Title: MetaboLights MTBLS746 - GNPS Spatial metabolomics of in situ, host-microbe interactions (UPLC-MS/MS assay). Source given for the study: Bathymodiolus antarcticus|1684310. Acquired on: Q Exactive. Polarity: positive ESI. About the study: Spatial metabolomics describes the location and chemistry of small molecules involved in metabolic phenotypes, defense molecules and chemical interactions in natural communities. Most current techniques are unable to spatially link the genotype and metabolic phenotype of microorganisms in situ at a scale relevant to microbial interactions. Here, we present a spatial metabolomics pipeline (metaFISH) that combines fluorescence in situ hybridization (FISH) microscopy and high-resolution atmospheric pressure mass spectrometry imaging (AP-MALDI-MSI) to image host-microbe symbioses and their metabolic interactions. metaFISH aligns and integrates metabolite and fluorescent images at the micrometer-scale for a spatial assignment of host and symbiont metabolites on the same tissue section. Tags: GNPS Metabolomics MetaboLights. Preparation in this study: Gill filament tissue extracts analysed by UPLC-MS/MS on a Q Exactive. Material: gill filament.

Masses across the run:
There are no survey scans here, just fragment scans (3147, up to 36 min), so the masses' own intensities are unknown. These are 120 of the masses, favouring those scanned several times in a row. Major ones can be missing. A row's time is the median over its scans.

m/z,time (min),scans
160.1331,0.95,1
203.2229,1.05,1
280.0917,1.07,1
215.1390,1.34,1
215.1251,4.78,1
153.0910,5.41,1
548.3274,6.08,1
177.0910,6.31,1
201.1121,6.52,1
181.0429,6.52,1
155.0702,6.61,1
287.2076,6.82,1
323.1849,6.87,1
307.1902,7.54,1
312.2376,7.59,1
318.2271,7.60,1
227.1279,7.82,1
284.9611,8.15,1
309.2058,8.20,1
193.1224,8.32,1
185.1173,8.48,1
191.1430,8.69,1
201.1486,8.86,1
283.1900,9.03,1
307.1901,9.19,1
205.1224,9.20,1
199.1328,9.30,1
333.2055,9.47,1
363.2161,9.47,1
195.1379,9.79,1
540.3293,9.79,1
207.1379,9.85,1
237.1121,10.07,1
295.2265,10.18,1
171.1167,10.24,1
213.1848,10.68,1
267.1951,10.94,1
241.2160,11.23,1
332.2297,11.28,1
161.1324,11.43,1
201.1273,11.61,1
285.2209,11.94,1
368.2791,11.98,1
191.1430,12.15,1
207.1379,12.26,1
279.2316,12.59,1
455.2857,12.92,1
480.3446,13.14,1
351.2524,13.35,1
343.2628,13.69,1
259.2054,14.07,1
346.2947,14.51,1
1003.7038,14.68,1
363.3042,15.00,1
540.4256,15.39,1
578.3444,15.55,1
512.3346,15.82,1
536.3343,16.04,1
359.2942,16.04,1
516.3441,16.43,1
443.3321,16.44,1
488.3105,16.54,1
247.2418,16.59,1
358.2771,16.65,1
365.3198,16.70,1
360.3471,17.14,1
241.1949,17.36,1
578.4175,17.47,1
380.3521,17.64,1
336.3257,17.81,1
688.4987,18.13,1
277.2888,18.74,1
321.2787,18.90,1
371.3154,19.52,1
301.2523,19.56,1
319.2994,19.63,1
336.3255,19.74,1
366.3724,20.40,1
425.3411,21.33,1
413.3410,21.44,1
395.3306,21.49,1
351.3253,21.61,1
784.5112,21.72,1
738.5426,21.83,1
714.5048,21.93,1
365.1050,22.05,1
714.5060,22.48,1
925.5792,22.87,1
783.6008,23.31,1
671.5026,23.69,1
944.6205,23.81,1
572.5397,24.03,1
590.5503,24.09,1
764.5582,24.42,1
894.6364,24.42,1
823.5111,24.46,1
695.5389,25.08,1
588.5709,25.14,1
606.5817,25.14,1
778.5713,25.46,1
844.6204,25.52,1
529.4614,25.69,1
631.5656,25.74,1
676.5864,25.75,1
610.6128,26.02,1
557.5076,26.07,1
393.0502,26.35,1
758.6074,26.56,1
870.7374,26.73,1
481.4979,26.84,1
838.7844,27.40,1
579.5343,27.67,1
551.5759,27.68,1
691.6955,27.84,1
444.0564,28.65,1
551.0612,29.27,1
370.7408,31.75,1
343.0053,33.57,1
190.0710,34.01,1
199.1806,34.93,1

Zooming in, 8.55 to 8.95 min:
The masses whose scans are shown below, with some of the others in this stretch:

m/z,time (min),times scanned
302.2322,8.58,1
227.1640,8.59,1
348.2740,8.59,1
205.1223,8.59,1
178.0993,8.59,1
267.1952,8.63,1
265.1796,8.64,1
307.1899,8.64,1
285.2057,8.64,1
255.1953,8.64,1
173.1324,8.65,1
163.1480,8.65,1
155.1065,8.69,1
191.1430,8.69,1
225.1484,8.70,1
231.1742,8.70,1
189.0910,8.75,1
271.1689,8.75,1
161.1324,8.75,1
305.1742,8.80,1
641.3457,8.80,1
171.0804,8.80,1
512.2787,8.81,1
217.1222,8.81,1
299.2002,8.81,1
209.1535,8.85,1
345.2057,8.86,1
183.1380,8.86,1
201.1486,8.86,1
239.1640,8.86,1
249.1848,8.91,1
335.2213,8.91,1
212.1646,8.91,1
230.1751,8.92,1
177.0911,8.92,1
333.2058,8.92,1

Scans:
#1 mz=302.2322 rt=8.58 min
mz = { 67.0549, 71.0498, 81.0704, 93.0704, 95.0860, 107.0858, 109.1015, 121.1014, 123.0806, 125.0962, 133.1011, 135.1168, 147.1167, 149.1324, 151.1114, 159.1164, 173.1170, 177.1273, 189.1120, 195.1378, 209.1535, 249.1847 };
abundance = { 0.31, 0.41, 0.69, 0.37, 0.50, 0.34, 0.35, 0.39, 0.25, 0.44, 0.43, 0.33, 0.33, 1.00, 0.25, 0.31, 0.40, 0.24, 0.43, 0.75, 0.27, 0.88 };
Ion C16H32NO4+, likely [M+NH4]+ of C16H28O4; structure open.
Peak assignments:
67.0549 C5H7+
71.0498 C4H7O+
81.0704 C6H9+
93.0704 C7H9+
95.0860 C7H11+
107.0858 C8H11+
109.1015 C8H13+ (loss of C8H19NO4)
123.0806 C8H11O+
125.0962 C8H13O+ (loss of C8H19NO3)
133.1011 C10H13+
135.1168 C10H15+
147.1167 C11H15+
149.1324 C11H17+
151.1114 C10H15O+
159.1164 C12H15+
173.1170 C9H17O3+ (loss of C7H15NO)
189.1120 C9H17O4+ (loss of C7H15N)
209.1535 C13H21O2+
249.1847 C16H25O2+ (loss of 2 H2O + NH3)

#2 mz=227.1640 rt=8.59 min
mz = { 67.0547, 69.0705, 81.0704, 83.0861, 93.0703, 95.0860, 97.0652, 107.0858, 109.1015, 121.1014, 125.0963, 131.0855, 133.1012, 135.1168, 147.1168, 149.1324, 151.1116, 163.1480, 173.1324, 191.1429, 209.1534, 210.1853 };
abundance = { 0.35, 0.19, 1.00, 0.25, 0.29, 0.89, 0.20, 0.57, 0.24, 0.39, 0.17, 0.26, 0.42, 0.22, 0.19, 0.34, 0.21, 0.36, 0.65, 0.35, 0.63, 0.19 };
Ion formula C13H23O3+; adduct and structure open.
Peak assignments:
67.0547 C5H7+ (loss of C8H16O3)
69.0705 C5H9+ (loss of C8H14O3)
81.0704 C6H9+ (loss of C7H14O3)
83.0861 C6H11+ (loss of C7H12O3)
93.0703 C7H9+ (loss of C6H14O3)
95.0860 C7H11+ (loss of C6H12O3)
97.0652 C6H9O+ (loss of C7H14O2)
107.0858 C8H11+ (loss of C5H12O3)
109.1015 C8H13+ (loss of C5H10O3)
125.0963 C8H13O+ (loss of C5H10O2)
131.0855 C10H11+
133.1012 C10H13+
135.1168 C10H15+ (loss of C3H8O3)
147.1168 C11H15+
149.1324 C11H17+ (loss of C2H6O3)
151.1116 C10H15O+ (loss of C3H8O2)
163.1480 C12H19+ (loss of CH2O2 + H2O)
173.1324 C13H17+ (loss of 3 H2O)
191.1429 C13H19O+ (loss of 2 H2O)
209.1534 C13H21O2+ (loss of H2O)

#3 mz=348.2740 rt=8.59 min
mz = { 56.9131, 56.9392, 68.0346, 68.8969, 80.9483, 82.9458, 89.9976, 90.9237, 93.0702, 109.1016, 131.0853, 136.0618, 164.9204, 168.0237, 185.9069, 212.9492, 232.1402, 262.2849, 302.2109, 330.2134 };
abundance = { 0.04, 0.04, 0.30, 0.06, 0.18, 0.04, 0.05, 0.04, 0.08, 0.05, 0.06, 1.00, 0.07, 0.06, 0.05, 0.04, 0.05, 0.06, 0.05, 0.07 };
Fragments with one fitting formula: 136.0618 C5H6N5+, 109.1016 C8H13+, 93.0702 C7H9+. No formula scored well. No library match.

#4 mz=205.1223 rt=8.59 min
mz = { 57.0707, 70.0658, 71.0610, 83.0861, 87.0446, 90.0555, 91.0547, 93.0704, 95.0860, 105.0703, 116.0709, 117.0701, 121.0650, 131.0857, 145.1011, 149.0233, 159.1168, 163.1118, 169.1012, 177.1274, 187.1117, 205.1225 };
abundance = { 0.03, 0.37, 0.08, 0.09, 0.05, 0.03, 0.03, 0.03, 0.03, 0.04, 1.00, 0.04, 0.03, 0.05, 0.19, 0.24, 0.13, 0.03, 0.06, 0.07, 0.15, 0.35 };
Precursor loses H2O to 187.1117, CH2O2 to 159.1168, C2H4O2 to 145.1011. Fragments with one fitting formula: 159.1168 C12H15+, 145.1011 C11H13+, 131.0857 C10H11+, 87.0446 C4H7O2+, 83.0861 C6H11+, 71.0610 C3H7N2+, 70.0658 C4H8N+. No formula scored well. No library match.

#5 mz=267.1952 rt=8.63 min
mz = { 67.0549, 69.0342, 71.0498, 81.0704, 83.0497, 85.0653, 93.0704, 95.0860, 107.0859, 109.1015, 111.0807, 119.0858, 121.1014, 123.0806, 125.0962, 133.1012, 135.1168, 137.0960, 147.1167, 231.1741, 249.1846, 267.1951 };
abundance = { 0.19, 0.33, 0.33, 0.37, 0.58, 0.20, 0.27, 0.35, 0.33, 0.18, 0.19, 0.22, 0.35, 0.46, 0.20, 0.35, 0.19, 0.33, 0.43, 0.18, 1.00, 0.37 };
Comes out with scan 1, and together they fit one molecule, C16H28O4, as [M+NH4]+ there and [M+H-H2O]+ here. So this ion is probably C16H27O3+.
Peak assignments:
67.0549 C5H7+
69.0342 C4H5O+ (loss of C12H22O2)
71.0498 C4H7O+ (loss of C12H20O2)
81.0704 C6H9+ (loss of C10H18O3)
83.0497 C5H7O+ (loss of C11H20O2)
93.0704 C7H9+ (loss of C9H18O3)
95.0860 C7H11+ (loss of C9H16O3)
107.0859 C8H11+ (loss of C8H16O3)
109.1015 C8H13+ (loss of C8H14O3)
111.0807 C7H11O+ (loss of C9H16O2)
119.0858 C9H11+ (loss of C7H16O3)
123.0806 C8H11O+ (loss of C8H16O2)
125.0962 C8H13O+ (loss of C8H14O2)
133.1012 C10H13+ (loss of C6H14O3)
135.1168 C10H15+ (loss of C6H12O3)
137.0960 C9H13O+ (loss of C7H14O2)
147.1167 C11H15+ (loss of C5H12O3)
231.1741 C16H23O+ (loss of 2 H2O)
249.1846 C16H25O2+ (loss of H2O)
267.1951 C16H27O3+ precursor

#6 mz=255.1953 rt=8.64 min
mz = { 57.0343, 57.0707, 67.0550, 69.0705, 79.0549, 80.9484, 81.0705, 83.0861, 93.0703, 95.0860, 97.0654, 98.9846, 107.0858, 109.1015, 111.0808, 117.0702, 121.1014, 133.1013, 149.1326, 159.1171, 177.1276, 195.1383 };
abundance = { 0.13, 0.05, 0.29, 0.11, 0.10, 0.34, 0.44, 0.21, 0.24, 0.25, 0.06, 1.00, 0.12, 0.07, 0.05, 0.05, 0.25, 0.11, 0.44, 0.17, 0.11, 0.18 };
Ion formula C15H27O3+; adduct and structure open.
Peak assignments:
57.0343 C3H5O+ (loss of C12H22O2)
57.0707 C4H9+ (loss of C11H18O3)
67.0550 C5H7+ (loss of C10H20O3)
69.0705 C5H9+ (loss of C10H18O3)
79.0549 C6H7+ (loss of C9H20O3)
81.0705 C6H9+ (loss of C9H18O3)
83.0861 C6H11+ (loss of C9H16O3)
93.0703 C7H9+ (loss of C8H18O3)
95.0860 C7H11+ (loss of C8H16O3)
97.0654 C6H9O+ (loss of C9H18O2)
107.0858 C8H11+ (loss of C7H16O3)
109.1015 C8H13+ (loss of C7H14O3)
111.0808 C7H11O+ (loss of C8H16O2)
117.0702 C9H9+
133.1013 C10H13+
149.1326 C11H17+ (loss of C4H10O3)
159.1171 C12H15+
177.1276 C12H17O+
195.1383 C12H19O2+ (loss of C3H8O)
Chance of each structure for C15H26O3 [M+H]+:
6-Acetoxydihydrotheaspirane, CC(=O)OC1(C)CCCC(C)(C)C12CCC(C)O2: 0.05
oxacyclohexadecane-2,12-dione, O=C1CCCCCCCCCC(=O)OCCCC1: 0.05
Oxacyclohexadecane-2,13-dione, O=C1CCCCCCCCCCC(=O)OCCC1: 0.04
not listed: 0.86

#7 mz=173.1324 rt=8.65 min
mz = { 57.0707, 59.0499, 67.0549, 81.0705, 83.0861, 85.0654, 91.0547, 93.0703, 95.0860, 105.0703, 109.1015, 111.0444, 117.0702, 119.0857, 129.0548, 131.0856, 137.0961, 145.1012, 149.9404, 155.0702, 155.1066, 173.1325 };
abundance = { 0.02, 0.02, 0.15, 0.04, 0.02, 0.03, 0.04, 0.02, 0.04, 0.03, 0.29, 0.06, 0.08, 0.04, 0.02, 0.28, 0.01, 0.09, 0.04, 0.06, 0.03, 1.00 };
Ion formula C13H17+; adduct and structure open.
Peak assignments:
57.0707 C4H9+ (loss of C9H8)
67.0549 C5H7+ (loss of C8H10)
81.0705 C6H9+ (loss of C7H8)
83.0861 C6H11+ (loss of C7H6)
91.0547 C7H7+ (loss of C6H10)
93.0703 C7H9+ (loss of C6H8)
95.0860 C7H11+ (loss of C6H6)
105.0703 C8H9+ (loss of C5H8)
109.1015 C8H13+ (loss of C5H4)
117.0702 C9H9+ (loss of C4H8)
119.0857 C9H11+ (loss of C4H6)
131.0856 C10H11+ (loss of C3H6)
145.1012 C11H13+ (loss of C2H4)
173.1325 C13H17+ precursor

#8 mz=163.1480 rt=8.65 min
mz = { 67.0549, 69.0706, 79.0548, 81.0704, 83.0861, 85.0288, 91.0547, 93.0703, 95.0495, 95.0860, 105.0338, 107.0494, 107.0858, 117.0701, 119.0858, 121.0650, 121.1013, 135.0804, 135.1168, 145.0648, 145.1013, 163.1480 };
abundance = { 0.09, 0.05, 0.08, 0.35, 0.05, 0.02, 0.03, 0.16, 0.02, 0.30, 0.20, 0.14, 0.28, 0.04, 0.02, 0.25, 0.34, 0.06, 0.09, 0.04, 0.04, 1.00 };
Ion formula C12H19+; adduct and structure open.
Peak assignments:
67.0549 C5H7+ (loss of C7H12)
69.0706 C5H9+ (loss of C7H10)
79.0548 C6H7+ (loss of C6H12)
81.0704 C6H9+ (loss of C6H10)
83.0861 C6H11+ (loss of C6H8)
91.0547 C7H7+ (loss of C5H12)
93.0703 C7H9+ (loss of C5H10)
95.0860 C7H11+ (loss of C5H8)
107.0858 C8H11+ (loss of C4H8)
119.0858 C9H11+ (loss of C3H8)
135.1168 C10H15+ (loss of C2H4)
163.1480 C12H19+ precursor

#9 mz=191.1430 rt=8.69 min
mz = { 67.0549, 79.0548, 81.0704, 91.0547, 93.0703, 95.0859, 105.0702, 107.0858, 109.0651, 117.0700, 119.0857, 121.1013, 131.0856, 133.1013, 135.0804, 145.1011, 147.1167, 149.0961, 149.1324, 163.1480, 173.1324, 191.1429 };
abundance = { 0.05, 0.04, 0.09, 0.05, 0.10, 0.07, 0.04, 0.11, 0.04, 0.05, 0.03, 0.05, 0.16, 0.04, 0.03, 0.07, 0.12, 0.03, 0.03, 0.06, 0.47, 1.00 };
Ion formula C13H19O+; adduct and structure open.
Peak assignments:
67.0549 C5H7+ (loss of C8H12O)
79.0548 C6H7+ (loss of C7H12O)
81.0704 C6H9+ (loss of C7H10O)
91.0547 C7H7+ (loss of C6H12O)
93.0703 C7H9+ (loss of C6H10O)
95.0859 C7H11+ (loss of C6H8O)
105.0702 C8H9+ (loss of C5H10O)
107.0858 C8H11+ (loss of C5H8O)
109.0651 C7H9O+ (loss of C6H10)
117.0700 C9H9+ (loss of C4H10O)
119.0857 C9H11+ (loss of C4H8O)
131.0856 C10H11+ (loss of C3H8O)
133.1013 C10H13+ (loss of C3H6O)
135.0804 C9H11O+ (loss of C4H8)
145.1011 C11H13+ (loss of C2H6O)
147.1167 C11H15+ (loss of C2H4O)
149.0961 C10H13O+ (loss of C3H6)
149.1324 C11H17+ (loss of C2H2O)
163.1480 C12H19+ (loss of CO)
173.1324 C13H17+ (loss of H2O)
191.1429 C13H19O+ precursor

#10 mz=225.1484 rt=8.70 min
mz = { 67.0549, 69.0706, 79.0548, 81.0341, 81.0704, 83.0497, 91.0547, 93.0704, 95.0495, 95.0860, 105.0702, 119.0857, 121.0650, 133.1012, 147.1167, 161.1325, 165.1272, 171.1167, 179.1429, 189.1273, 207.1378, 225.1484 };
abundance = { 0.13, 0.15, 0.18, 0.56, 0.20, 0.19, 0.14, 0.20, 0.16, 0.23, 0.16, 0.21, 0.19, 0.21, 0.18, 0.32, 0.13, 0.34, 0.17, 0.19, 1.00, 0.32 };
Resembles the [M+H-2H2O]+ spectrum of FA 18:2;O3 (m/z 293.2111); the precursor differs by -C5H8. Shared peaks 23, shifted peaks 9. That gives C13H21O3+. The scaffold is a hypothesis.
Peak assignments:
67.0549 C5H7+ (loss of C8H14O3)
69.0706 C5H9+ (loss of C8H12O3)
79.0548 C6H7+ (loss of C7H14O3)
81.0341 C5H5O+ (loss of C8H16O2)
81.0704 C6H9+ (loss of C7H12O3)
83.0497 C5H7O+ (loss of C8H14O2)
91.0547 C7H7+ (loss of C6H14O3)
93.0704 C7H9+ (loss of C6H12O3)
95.0495 C6H7O+ (loss of C7H14O2)
95.0860 C7H11+ (loss of C6H10O3)
105.0702 C8H9+ (loss of C5H12O3)
119.0857 C9H11+ (loss of C4H10O3)
121.0650 C8H9O+ (loss of C5H12O2)
133.1012 C10H13+ (loss of C3H8O3)
147.1167 C11H15+ (loss of C2H6O3)
161.1325 C12H17+ (loss of CH2O2 + H2O)
171.1167 C13H15+ (loss of 3 H2O)
179.1429 C12H19O+ (loss of CH2O2)
189.1273 C13H17O+ (loss of 2 H2O)
207.1378 C13H19O2+ (loss of H2O)
225.1484 C13H21O3+ precursor

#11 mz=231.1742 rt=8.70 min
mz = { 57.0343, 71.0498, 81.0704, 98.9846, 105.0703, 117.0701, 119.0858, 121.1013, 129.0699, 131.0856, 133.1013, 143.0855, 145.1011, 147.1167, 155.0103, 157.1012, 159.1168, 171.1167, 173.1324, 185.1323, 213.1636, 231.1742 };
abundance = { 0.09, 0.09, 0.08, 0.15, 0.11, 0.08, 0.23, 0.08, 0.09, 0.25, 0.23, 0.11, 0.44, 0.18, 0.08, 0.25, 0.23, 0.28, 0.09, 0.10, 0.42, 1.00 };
Ion formula C16H23O+; adduct and structure open.
Peak assignments:
57.0343 C3H5O+ (loss of C13H18)
71.0498 C4H7O+ (loss of C12H16)
81.0704 C6H9+ (loss of C10H14O)
105.0703 C8H9+ (loss of C8H14O)
117.0701 C9H9+ (loss of C7H14O)
119.0858 C9H11+ (loss of C7H12O)
129.0699 C10H9+ (loss of C6H14O)
131.0856 C10H11+ (loss of C6H12O)
133.1013 C10H13+ (loss of C6H10O)
143.0855 C11H11+ (loss of C5H12O)
145.1011 C11H13+ (loss of C5H10O)
147.1167 C11H15+ (loss of C5H8O)
157.1012 C12H13+ (loss of C4H10O)
159.1168 C12H15+ (loss of C4H8O)
171.1167 C13H15+ (loss of C3H8O)
173.1324 C13H17+ (loss of C3H6O)
185.1323 C14H17+ (loss of C2H6O)
213.1636 C16H21+ (loss of H2O)
231.1742 C16H23O+ precursor

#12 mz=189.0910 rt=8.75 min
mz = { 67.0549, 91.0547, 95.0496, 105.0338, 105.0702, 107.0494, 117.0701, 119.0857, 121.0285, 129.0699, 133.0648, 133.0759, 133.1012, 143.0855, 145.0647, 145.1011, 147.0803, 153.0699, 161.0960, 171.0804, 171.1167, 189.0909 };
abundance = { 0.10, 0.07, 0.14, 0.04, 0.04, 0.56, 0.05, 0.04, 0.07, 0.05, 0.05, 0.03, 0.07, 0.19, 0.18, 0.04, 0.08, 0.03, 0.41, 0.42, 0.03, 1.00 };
Ion formula C12H13O2+; adduct and structure open.
Peak assignments:
67.0549 C5H7+ (loss of C7H6O2)
91.0547 C7H7+ (loss of C5H6O2)
95.0496 C6H7O+ (loss of C6H6O)
105.0338 C7H5O+ (loss of C5H8O)
105.0702 C8H9+ (loss of C4H4O2)
107.0494 C7H7O+ (loss of C5H6O)
117.0701 C9H9+ (loss of C3H4O2)
119.0857 C9H11+ (loss of C3H2O2)
121.0285 C7H5O2+ (loss of C5H8)
129.0699 C10H9+ (loss of C2H4O2)
133.0648 C9H9O+ (loss of C3H4O)
133.1012 C10H13+ (loss of C2O2)
143.0855 C11H11+ (loss of CH2O2)
145.0647 C10H9O+ (loss of C2H4O)
145.1011 C11H13+ (loss of CO2)
147.0803 C10H11O+ (loss of C2H2O)
153.0699 C12H9+ (loss of 2 H2O)
161.0960 C11H13O+ (loss of CO)
171.0804 C12H11O+ (loss of H2O)
189.0909 C12H13O2+ precursor

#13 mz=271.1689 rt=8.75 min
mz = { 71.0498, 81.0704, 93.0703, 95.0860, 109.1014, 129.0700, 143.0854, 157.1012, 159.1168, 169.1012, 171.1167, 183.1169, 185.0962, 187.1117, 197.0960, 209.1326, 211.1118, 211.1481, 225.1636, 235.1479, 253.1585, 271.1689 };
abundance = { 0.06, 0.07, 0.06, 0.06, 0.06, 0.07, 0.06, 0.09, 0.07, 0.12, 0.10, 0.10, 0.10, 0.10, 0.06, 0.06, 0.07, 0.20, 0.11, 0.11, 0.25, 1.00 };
Ion formula C18H23O2+; adduct and structure open.
Peak assignments:
71.0498 C4H7O+
81.0704 C6H9+ (loss of C12H14O2)
93.0703 C7H9+ (loss of C11H14O2)
95.0860 C7H11+ (loss of C11H12O2)
109.1014 C8H13+ (loss of C10H10O2)
129.0700 C10H9+ (loss of C8H14O2)
143.0854 C11H11+ (loss of C7H12O2)
157.1012 C12H13+ (loss of C6H10O2)
159.1168 C12H15+ (loss of C6H8O2)
169.1012 C13H13+ (loss of C5H10O2)
171.1167 C13H15+ (loss of C5H8O2)
183.1169 C14H15+ (loss of C4H8O2)
185.0962 C13H13O+ (loss of C5H10O)
187.1117 C13H15O+ (loss of C5H8O)
197.0960 C14H13O+ (loss of C4H10O)
209.1326 C16H17+ (loss of C2H6O2)
211.1118 C15H15O+ (loss of C3H8O)
211.1481 C16H19+ (loss of C2H4O2)
225.1636 C17H21+ (loss of CH2O2)
235.1479 C18H19+ (loss of 2 H2O)
253.1585 C18H21O+ (loss of H2O)
271.1689 C18H23O2+ precursor

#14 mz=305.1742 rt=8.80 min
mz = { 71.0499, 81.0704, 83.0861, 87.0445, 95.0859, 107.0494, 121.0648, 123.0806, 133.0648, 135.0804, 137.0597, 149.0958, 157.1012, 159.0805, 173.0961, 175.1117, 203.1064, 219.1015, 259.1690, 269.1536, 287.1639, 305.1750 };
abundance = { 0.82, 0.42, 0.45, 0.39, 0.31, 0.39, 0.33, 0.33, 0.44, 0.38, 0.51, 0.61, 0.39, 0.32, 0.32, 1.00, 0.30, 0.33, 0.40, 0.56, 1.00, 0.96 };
Ion formula C18H25O4+; adduct and structure open.
Peak assignments:
71.0499 C4H7O+
81.0704 C6H9+
83.0861 C6H11+
87.0445 C4H7O2+
95.0859 C7H11+
107.0494 C7H7O+ (loss of C11H18O3)
121.0648 C8H9O+ (loss of C10H16O3)
123.0806 C8H11O+ (loss of C10H14O3)
133.0648 C9H9O+ (loss of C9H16O3)
135.0804 C9H11O+ (loss of C9H14O3)
137.0597 C8H9O2+ (loss of C10H16O2)
149.0958 C10H13O+ (loss of C8H12O3)
157.1012 C12H13+ (loss of C6H12O4)
159.0805 C11H11O+ (loss of C7H14O3)
173.0961 C12H13O+ (loss of C6H12O3)
175.1117 C12H15O+ (loss of C6H10O3)
203.1064 C13H15O2+ (loss of C5H10O2)
219.1015 C13H15O3+ (loss of C5H10O)
259.1690 C17H23O2+ (loss of CH2O2)
269.1536 C18H21O2+ (loss of 2 H2O)
287.1639 C18H23O3+ (loss of H2O)
305.1750 C18H25O4+ precursor

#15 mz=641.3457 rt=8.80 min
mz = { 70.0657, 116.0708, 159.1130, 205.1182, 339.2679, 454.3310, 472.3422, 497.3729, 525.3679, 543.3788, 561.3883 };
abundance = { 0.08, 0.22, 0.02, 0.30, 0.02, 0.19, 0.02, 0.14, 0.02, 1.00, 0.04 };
Fragments with one fitting formula: 116.0708 C5H10NO2+, 70.0657 C4H8N+. No formula scored well. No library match.

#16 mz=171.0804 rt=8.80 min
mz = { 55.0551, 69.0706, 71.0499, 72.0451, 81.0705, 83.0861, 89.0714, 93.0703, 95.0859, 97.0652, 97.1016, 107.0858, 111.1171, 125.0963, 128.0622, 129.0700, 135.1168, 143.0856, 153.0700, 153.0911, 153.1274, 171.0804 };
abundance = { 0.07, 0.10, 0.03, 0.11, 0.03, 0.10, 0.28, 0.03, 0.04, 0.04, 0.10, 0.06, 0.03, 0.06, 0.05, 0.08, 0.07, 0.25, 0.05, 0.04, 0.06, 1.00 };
Best ion formula, uncertain: C12H11O+.

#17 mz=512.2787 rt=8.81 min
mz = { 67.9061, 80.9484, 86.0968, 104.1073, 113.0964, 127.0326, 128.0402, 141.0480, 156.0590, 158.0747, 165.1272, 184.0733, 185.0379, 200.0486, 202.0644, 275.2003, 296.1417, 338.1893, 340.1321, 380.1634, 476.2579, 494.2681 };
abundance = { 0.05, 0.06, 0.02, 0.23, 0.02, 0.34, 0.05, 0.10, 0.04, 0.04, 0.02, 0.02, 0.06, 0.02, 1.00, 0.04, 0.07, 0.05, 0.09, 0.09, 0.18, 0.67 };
Fragments with one fitting formula: 104.1073 C5H14NO+. Formula candidates: C25H42N3O6S+ 0.46. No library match.

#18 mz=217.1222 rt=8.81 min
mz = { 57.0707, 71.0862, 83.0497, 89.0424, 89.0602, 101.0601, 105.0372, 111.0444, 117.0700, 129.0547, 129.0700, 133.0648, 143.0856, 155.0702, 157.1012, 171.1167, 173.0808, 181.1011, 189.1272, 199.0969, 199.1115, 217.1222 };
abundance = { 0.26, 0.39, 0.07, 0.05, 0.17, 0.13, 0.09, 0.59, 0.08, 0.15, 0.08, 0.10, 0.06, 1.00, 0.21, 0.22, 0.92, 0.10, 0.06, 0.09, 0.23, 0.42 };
Ion formula C14H17O2+; adduct and structure open.
Peak assignments:
57.0707 C4H9+ (loss of C10H8O2)
71.0862 C5H11+ (loss of C9H6O2)
83.0497 C5H7O+ (loss of C9H10O)
101.0601 C5H9O2+ (loss of C9H8)
111.0444 C6H7O2+ (loss of C8H10)
117.0700 C9H9+ (loss of C5H8O2)
129.0700 C10H9+ (loss of C4H8O2)
133.0648 C9H9O+ (loss of C5H8O)
143.0856 C11H11+ (loss of C3H6O2)
157.1012 C12H13+ (loss of C2H4O2)
171.1167 C13H15+ (loss of CH2O2)
181.1011 C14H13+ (loss of 2 H2O)
189.1272 C13H17O+ (loss of CO)
199.1115 C14H15O+ (loss of H2O)
217.1222 C14H17O2+ precursor

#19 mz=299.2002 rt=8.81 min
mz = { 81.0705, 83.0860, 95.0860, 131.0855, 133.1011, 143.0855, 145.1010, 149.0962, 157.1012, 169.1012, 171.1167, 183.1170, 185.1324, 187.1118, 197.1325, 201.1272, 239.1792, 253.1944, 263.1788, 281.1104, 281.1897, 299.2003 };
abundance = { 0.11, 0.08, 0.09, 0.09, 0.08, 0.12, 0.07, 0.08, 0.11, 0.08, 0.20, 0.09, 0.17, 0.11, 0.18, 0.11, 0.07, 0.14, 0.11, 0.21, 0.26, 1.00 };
Ion formula C20H27O2+; adduct and structure open.
Peak assignments:
81.0705 C6H9+
83.0860 C6H11+
95.0860 C7H11+
131.0855 C10H11+ (loss of C10H16O2)
133.1011 C10H13+ (loss of C10H14O2)
143.0855 C11H11+ (loss of C9H16O2)
145.1010 C11H13+ (loss of C9H14O2)
149.0962 C10H13O+ (loss of C10H14O)
157.1012 C12H13+ (loss of C8H14O2)
169.1012 C13H13+ (loss of C7H14O2)
171.1167 C13H15+ (loss of C7H12O2)
183.1170 C14H15+ (loss of C6H12O2)
185.1324 C14H17+ (loss of C6H10O2)
187.1118 C13H15O+ (loss of C7H12O)
197.1325 C15H17+ (loss of C5H10O2)
201.1272 C14H17O+ (loss of C6H10O)
239.1792 C18H23+ (loss of C2H4O2)
281.1897 C20H25O+ (loss of H2O)
299.2003 C20H27O2+ precursor
Chance of each structure for C20H28O3 [M+H-H2O]+:
15-deoxy-PGJ2, CCCCCC=CC=C1C(=O)C=CC1CC=CCCCC(=O)O: 0.16
CCC=CCC1C(=O)C=CC1CC=CCC=CCCCC(=O)O: 0.03
not listed: 0.81

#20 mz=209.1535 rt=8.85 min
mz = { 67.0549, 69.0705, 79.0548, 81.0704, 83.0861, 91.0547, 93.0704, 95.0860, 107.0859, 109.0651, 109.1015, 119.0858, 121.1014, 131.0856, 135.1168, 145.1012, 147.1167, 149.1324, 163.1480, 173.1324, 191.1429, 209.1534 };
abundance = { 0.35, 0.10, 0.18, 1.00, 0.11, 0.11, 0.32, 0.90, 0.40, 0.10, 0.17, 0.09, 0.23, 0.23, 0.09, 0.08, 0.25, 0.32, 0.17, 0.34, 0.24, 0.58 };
Ion formula C13H21O2+; adduct and structure open.
Peak assignments:
67.0549 C5H7+ (loss of C8H14O2)
69.0705 C5H9+ (loss of C8H12O2)
79.0548 C6H7+ (loss of C7H14O2)
81.0704 C6H9+ (loss of C7H12O2)
83.0861 C6H11+ (loss of C7H10O2)
91.0547 C7H7+ (loss of C6H14O2)
93.0704 C7H9+ (loss of C6H12O2)
95.0860 C7H11+ (loss of C6H10O2)
107.0859 C8H11+ (loss of C5H10O2)
109.0651 C7H9O+ (loss of C6H12O)
109.1015 C8H13+ (loss of C5H8O2)
119.0858 C9H11+ (loss of C4H10O2)
131.0856 C10H11+
135.1168 C10H15+ (loss of C3H6O2)
145.1012 C11H13+
147.1167 C11H15+ (loss of C2H6O2)
149.1324 C11H17+ (loss of C2H4O2)
163.1480 C12H19+ (loss of CH2O2)
173.1324 C13H17+ (loss of 2 H2O)
191.1429 C13H19O+ (loss of H2O)
209.1534 C13H21O2+ precursor

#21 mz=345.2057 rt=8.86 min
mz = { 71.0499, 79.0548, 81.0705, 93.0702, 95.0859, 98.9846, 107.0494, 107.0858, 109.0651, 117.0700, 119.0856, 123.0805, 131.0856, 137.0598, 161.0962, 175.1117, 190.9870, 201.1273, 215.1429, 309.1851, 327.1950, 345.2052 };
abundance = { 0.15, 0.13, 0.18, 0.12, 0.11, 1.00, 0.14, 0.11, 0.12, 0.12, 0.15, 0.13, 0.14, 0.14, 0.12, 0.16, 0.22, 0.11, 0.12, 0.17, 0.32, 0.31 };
Ion C21H29O4+, likely [M+H]+ of C21H28O4; structure open.
Peak assignments:
71.0499 C4H7O+
79.0548 C6H7+
81.0705 C6H9+
93.0702 C7H9+
95.0859 C7H11+
107.0494 C7H7O+
107.0858 C8H11+
109.0651 C7H9O+
117.0700 C9H9+
119.0856 C9H11+
123.0805 C8H11O+
131.0856 C10H11+
137.0598 C8H9O2+
161.0962 C11H13O+ (loss of C10H16O3)
175.1117 C12H15O+ (loss of C9H14O3)
201.1273 C14H17O+ (loss of C7H12O3)
215.1429 C15H19O+ (loss of C6H10O3)
309.1851 C21H25O2+ (loss of 2 H2O)
345.2052 C21H29O4+ precursor
Chance of each structure for C21H28O4 [M+H]+:
Formebolone, CC12C=C(C=O)C(=O)C=C1CCC1C2C(O)CC2(C)C1CCC2(C)O: 0.19
not listed: 0.81

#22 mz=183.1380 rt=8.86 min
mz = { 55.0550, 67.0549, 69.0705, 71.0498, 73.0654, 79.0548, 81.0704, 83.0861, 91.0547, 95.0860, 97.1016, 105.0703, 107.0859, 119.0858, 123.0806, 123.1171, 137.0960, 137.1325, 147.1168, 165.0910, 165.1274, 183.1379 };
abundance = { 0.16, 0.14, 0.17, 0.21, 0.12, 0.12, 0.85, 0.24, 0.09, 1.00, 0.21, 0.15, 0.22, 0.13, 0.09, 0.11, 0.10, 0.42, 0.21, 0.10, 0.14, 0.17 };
Ion formula C11H19O2+; adduct and structure open.
Peak assignments:
55.0550 C4H7+ (loss of C7H12O2)
67.0549 C5H7+ (loss of C6H12O2)
69.0705 C5H9+ (loss of C6H10O2)
71.0498 C4H7O+ (loss of C7H12O)
73.0654 C4H9O+ (loss of C7H10O)
79.0548 C6H7+ (loss of C5H12O2)
81.0704 C6H9+ (loss of C5H10O2)
83.0861 C6H11+ (loss of C5H8O2)
91.0547 C7H7+
95.0860 C7H11+ (loss of C4H8O2)
97.1016 C7H13+ (loss of C4H6O2)
105.0703 C8H9+
107.0859 C8H11+ (loss of C3H8O2)
119.0858 C9H11+
123.0806 C8H11O+ (loss of C3H8O)
123.1171 C9H15+ (loss of C2H4O2)
137.0960 C9H13O+ (loss of C2H6O)
137.1325 C10H17+ (loss of CH2O2)
147.1168 C11H15+ (loss of 2 H2O)
165.1274 C11H17O+ (loss of H2O)
183.1379 C11H19O2+ precursor

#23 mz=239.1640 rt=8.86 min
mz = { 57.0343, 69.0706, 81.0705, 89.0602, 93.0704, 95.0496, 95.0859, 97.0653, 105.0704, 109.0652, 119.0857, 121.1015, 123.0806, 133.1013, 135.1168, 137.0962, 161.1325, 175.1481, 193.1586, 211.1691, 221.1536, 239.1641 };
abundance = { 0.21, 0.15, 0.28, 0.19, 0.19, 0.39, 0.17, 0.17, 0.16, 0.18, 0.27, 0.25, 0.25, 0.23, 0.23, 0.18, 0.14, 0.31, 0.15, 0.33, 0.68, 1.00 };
Ion formula C14H23O3+; adduct and structure open.
Peak assignments:
57.0343 C3H5O+ (loss of C11H18O2)
69.0706 C5H9+ (loss of C9H14O3)
81.0705 C6H9+ (loss of C8H14O3)
93.0704 C7H9+ (loss of C7H14O3)
95.0496 C6H7O+ (loss of C8H16O2)
95.0859 C7H11+ (loss of C7H12O3)
97.0653 C6H9O+ (loss of C8H14O2)
105.0704 C8H9+ (loss of C6H14O3)
109.0652 C7H9O+ (loss of C7H14O2)
119.0857 C9H11+ (loss of C5H12O3)
123.0806 C8H11O+ (loss of C6H12O2)
133.1013 C10H13+ (loss of C4H10O3)
135.1168 C10H15+ (loss of C4H8O3)
137.0962 C9H13O+ (loss of C5H10O2)
161.1325 C12H17+ (loss of C2H6O3)
175.1481 C13H19+ (loss of CH2O2 + H2O)
193.1586 C13H21O+ (loss of CH2O2)
211.1691 C13H23O2+ (loss of CO)
221.1536 C14H21O2+ (loss of H2O)
239.1641 C14H23O3+ precursor

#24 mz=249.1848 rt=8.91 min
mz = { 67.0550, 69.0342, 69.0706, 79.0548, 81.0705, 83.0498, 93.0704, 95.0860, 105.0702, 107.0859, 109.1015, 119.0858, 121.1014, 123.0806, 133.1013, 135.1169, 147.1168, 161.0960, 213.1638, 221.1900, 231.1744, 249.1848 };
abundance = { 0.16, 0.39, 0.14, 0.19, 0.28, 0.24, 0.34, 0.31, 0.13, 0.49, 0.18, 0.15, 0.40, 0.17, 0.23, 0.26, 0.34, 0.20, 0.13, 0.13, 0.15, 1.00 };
Ion formula C16H25O2+; adduct and structure open.
Peak assignments:
67.0550 C5H7+ (loss of C11H18O2)
69.0342 C4H5O+ (loss of C12H20O)
69.0706 C5H9+ (loss of C11H16O2)
79.0548 C6H7+ (loss of C10H18O2)
81.0705 C6H9+ (loss of C10H16O2)
83.0498 C5H7O+ (loss of C11H18O)
93.0704 C7H9+ (loss of C9H16O2)
95.0860 C7H11+ (loss of C9H14O2)
105.0702 C8H9+ (loss of C8H16O2)
107.0859 C8H11+ (loss of C8H14O2)
109.1015 C8H13+ (loss of C8H12O2)
119.0858 C9H11+ (loss of C7H14O2)
123.0806 C8H11O+ (loss of C8H14O)
133.1013 C10H13+ (loss of C6H12O2)
135.1169 C10H15+ (loss of C6H10O2)
147.1168 C11H15+ (loss of C5H10O2)
161.0960 C11H13O+ (loss of C5H12O)
213.1638 C16H21+ (loss of 2 H2O)
221.1900 C15H25O+ (loss of CO)
231.1744 C16H23O+ (loss of H2O)
249.1848 C16H25O2+ precursor

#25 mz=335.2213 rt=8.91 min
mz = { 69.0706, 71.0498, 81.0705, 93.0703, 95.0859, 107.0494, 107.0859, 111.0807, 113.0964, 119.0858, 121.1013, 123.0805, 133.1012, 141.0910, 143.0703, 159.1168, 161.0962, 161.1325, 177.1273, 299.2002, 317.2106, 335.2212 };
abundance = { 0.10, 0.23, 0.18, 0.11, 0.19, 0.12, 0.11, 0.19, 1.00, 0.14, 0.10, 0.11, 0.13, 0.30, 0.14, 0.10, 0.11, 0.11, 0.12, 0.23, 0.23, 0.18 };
Ion formula C20H31O4+; adduct and structure open.
Peak assignments:
69.0706 C5H9+
71.0498 C4H7O+
81.0705 C6H9+
93.0703 C7H9+
95.0859 C7H11+
107.0494 C7H7O+
107.0859 C8H11+
111.0807 C7H11O+
113.0964 C7H13O+
119.0858 C9H11+
123.0805 C8H11O+
133.1012 C10H13+
141.0910 C8H13O2+ (loss of C12H18O2)
143.0703 C7H11O3+ (loss of C13H20O)
159.1168 C12H15+ (loss of C8H16O4)
161.0962 C11H13O+ (loss of C9H18O3)
161.1325 C12H17+ (loss of C8H14O4)
177.1273 C12H17O+ (loss of C8H14O3)
335.2212 C20H31O4+ precursor

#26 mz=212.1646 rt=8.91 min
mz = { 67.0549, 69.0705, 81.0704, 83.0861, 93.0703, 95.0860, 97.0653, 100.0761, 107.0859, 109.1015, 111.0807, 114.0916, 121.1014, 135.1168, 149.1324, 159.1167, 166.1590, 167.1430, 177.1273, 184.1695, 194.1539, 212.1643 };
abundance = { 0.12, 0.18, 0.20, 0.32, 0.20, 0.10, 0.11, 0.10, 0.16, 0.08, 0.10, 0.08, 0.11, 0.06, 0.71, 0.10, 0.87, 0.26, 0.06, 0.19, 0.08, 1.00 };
Ion formula C12H22NO2+; adduct and structure open.
Peak assignments:
67.0549 C5H7+ (loss of C7H15NO2)
69.0705 C5H9+ (loss of C7H13NO2)
81.0704 C6H9+ (loss of C6H13NO2)
83.0861 C6H11+ (loss of C6H11NO2)
93.0703 C7H9+ (loss of C5H13NO2)
95.0860 C7H11+ (loss of C5H11NO2)
97.0653 C6H9O+ (loss of C6H13NO)
100.0761 C5H10NO+ (loss of C7H12O)
107.0859 C8H11+ (loss of C4H11NO2)
109.1015 C8H13+ (loss of C4H9NO2)
111.0807 C7H11O+ (loss of C5H11NO)
114.0916 C6H12NO+ (loss of C6H10O)
135.1168 C10H15+ (loss of C2H7NO2)
149.1324 C11H17+ (loss of CH5NO2)
159.1167 C12H15+ (loss of 2 H2O + NH3)
166.1590 C11H20N+ (loss of CH2O2)
167.1430 C11H19O+ (loss of CH3NO)
177.1273 C12H17O+ (loss of H2O + NH3)
184.1695 C11H22NO+ (loss of CO)
194.1539 C12H20NO+ (loss of H2O)
212.1643 C12H22NO2+ precursor

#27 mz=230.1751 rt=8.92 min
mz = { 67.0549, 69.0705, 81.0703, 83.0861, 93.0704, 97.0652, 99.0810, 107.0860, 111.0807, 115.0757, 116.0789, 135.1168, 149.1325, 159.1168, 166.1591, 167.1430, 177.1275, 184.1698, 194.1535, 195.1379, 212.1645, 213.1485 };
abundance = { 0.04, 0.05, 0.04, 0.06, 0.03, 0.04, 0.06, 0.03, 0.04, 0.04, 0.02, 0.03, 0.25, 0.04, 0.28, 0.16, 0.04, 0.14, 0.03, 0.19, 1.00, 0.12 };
Ion C12H24NO3+, likely [M+H]+ of C12H23NO3; structure open. Likely class: Fatty Acyls.
Peak assignments:
69.0705 C5H9+ (loss of C7H15NO3)
83.0861 C6H11+ (loss of C6H13NO3)
97.0652 C6H9O+ (loss of C6H15NO2)
99.0810 C6H11O+ (loss of C6H13NO2)
111.0807 C7H11O+ (loss of C5H13NO2)
149.1325 C11H17+
159.1168 C12H15+
166.1591 C11H20N+ (loss of CH2O2 + H2O)
167.1430 C11H19O+ (loss of CH5NO2)
184.1698 C11H22NO+ (loss of CH2O2)
195.1379 C12H19O2+ (loss of H2O + NH3)
212.1645 C12H22NO2+ (loss of H2O)
213.1485 C12H21O3+ (loss of NH3)
Chance of each structure for C12H23NO3 [M+H]+:
12-amino-12-oxododecanoic acid, NC(=O)CCCCCCCCCCC(=O)O (in silico): 0.21
not listed: 0.79

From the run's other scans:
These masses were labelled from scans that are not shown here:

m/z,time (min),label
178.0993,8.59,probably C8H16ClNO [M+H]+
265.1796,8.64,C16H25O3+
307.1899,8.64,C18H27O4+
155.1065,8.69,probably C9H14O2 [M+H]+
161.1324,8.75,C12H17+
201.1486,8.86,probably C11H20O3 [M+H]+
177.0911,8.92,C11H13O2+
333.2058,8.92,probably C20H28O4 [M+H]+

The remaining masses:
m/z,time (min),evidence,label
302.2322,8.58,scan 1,probably C16H28O4 [M+NH4]+
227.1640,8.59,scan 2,C13H23O3+
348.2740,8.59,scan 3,not assigned
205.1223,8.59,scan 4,not assigned
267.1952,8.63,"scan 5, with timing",probably [M+H-H2O]+ of the molecule that gives 302.2322 (C16H28O4)
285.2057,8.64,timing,probably [M+H]+ of the molecule that gives 302.2322 (C16H28O4)
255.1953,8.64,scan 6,C15H27O3+
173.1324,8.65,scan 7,C13H17+
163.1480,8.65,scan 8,C12H19+
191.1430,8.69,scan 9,C13H19O+
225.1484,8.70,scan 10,C13H21O3+
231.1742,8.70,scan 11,C16H23O+
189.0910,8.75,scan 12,C12H13O2+
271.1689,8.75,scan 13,C18H23O2+
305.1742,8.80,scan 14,C18H25O4+
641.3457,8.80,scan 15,not assigned
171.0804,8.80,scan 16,tentatively C12H11O+
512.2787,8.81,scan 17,not assigned
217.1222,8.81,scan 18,C14H17O2+
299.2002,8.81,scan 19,C20H27O2+
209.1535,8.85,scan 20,C13H21O2+
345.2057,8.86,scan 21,probably C21H28O4 [M+H]+
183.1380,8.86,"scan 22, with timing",probably [M+H-H2O]+ of the molecule that gives 201.1486 (C11H20O3)
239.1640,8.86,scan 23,C14H23O3+
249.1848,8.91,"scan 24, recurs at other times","C16H25O2+ (perhaps background, or a peak's tail)"
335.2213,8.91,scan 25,C20H31O4+
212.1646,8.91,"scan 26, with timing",probably [M+H-H2O]+ of the molecule that gives 230.1751 (C12H23NO3)
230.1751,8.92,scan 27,probably C12H23NO3 [M+H]+

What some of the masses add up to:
- At 8.58 min, 3 masses probably come from one molecule, C16H28O4: 302.2322 [M+NH4]+, 285.2057 [M+H]+ and 267.1952 [M+H-H2O]+.
- At 8.86 min, 2 masses probably come from one molecule, C11H20O3: 201.1486 [M+H]+ and 183.1380 [M+H-H2O]+.
- At 8.92 min, 2 masses probably come from one molecule, C12H23NO3: 230.1751 [M+H]+ and 212.1646 [M+H-H2O]+.